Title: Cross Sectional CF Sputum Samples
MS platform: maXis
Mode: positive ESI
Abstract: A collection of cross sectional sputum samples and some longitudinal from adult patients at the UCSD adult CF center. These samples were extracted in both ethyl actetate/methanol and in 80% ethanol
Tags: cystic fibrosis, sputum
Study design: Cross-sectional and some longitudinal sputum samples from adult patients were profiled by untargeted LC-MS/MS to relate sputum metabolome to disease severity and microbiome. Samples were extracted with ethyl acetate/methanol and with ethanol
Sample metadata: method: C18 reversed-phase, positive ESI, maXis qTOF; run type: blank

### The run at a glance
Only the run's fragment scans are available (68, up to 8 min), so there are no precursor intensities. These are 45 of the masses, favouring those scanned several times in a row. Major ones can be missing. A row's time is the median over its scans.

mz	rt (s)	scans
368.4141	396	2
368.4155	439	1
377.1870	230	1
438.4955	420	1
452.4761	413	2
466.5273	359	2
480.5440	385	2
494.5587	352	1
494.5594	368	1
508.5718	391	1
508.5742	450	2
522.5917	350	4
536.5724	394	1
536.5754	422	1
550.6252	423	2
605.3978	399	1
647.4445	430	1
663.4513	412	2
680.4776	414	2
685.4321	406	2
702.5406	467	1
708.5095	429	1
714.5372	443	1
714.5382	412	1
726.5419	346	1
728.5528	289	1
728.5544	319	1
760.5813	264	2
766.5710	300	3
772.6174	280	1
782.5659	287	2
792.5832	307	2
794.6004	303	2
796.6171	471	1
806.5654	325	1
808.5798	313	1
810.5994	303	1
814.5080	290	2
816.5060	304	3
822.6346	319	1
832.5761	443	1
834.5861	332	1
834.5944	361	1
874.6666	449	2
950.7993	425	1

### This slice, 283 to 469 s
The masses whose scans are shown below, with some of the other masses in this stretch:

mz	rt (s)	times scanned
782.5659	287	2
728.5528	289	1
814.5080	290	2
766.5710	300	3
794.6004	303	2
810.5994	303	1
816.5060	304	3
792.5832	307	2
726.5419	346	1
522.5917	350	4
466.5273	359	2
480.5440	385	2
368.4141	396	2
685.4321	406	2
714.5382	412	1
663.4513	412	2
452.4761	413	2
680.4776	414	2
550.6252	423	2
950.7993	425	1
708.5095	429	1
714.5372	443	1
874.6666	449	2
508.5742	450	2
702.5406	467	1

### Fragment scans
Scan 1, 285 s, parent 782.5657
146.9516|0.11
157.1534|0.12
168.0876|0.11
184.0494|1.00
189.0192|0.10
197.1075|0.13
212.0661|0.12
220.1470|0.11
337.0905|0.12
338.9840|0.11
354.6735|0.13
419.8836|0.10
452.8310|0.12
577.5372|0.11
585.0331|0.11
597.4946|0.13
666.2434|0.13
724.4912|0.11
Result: Tentatively the lipid PC 36:4 (C44H80NO8P, [M+H]+). This scan alone may not settle the call. Confidence 0.50.

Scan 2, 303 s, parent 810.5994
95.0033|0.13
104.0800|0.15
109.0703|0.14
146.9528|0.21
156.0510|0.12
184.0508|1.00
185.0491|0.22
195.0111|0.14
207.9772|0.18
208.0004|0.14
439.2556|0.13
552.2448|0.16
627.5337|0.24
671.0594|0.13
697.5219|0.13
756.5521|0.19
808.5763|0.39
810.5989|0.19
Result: Assigned ions: 756.5521 C42H79NO8P+, 627.5337 C41H71O4+, 208.0004 C5H7NO6P+. Ion formula probably C46H85NO8P+.

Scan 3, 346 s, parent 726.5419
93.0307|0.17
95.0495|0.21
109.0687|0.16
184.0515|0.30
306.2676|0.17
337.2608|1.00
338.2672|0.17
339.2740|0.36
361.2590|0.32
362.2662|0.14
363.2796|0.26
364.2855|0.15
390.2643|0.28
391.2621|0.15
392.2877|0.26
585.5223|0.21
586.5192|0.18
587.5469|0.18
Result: Ion formula probably C41H77NO7P+. Confidence 0.57.

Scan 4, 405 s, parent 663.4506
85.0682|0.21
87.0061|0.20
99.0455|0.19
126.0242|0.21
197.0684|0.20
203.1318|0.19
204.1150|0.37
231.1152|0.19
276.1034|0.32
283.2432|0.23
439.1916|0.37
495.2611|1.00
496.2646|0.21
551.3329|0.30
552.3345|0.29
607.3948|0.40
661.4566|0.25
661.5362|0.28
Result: Ion formula C42H64O4P+; adduct and structure open. This scan alone may not settle the call.

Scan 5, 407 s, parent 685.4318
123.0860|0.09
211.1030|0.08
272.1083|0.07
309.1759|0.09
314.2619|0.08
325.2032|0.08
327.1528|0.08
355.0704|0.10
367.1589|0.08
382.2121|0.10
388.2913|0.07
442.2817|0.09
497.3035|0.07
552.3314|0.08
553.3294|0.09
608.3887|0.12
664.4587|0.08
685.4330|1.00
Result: Ion formula probably C42H63NaO4P+. This ion alone may not settle the call.

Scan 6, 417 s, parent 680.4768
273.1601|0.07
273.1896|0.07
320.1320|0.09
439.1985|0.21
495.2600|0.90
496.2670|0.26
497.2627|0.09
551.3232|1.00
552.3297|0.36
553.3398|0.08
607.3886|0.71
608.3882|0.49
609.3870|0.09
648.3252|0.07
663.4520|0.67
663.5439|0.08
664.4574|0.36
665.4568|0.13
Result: Assigned product ions: 663.4520 C42H64O4P+, 608.3882 C37H55NO4P+, 607.3886 C38H56O4P+, 273.1601 C14H26O3P+. Ion formula probably C42H67NO4P+.

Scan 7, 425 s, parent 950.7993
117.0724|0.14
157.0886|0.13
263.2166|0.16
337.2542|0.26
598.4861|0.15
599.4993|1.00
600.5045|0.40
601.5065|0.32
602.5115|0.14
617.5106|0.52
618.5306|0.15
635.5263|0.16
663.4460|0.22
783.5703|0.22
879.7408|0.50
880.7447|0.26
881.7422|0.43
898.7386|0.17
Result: Ion formula probably C57H108NO9+. This scan alone may not settle the call.

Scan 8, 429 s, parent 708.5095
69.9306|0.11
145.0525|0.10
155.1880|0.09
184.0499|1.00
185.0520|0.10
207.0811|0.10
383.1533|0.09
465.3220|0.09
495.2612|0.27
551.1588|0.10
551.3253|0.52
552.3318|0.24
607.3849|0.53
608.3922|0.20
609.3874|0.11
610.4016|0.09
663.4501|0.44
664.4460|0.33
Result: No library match. Formula candidates: C37H76NO7P2+ 0.19. Precursor loses C2H7N to 663.4501.

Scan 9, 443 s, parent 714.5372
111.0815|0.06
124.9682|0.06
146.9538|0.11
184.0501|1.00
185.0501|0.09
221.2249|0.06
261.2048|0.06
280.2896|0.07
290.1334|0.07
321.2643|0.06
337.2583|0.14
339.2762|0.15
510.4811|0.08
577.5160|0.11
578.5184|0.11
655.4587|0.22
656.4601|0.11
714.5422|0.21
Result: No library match. Formula candidates: C38H78NNaO7P+ 0.08. Small ions: 111.0815 C7H11O+.

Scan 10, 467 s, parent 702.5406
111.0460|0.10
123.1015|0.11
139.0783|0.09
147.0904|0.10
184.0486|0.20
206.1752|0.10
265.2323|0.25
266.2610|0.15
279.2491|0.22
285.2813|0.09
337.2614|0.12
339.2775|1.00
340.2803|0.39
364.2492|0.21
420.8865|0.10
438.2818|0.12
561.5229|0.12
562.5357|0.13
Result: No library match. No formula scored well. Precursor loses C2H8NO4P to 561.5229.

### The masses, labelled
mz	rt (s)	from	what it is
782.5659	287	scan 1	tentatively PC 36:4, C44H80NO8P [M+H]+
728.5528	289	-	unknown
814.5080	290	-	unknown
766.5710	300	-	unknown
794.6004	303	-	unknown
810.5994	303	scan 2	tentatively C46H85NO8P+
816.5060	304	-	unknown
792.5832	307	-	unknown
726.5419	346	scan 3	tentatively C41H77NO7P+
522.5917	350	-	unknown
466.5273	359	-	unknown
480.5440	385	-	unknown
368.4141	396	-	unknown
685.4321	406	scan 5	tentatively C42H63NaO4P+
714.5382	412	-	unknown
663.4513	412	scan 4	probably C42H64O4P+
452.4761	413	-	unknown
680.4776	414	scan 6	tentatively C42H67NO4P+
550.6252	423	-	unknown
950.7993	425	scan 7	tentatively C57H108NO9+
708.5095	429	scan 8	unknown
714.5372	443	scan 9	unknown
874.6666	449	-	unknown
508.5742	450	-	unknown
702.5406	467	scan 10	unknown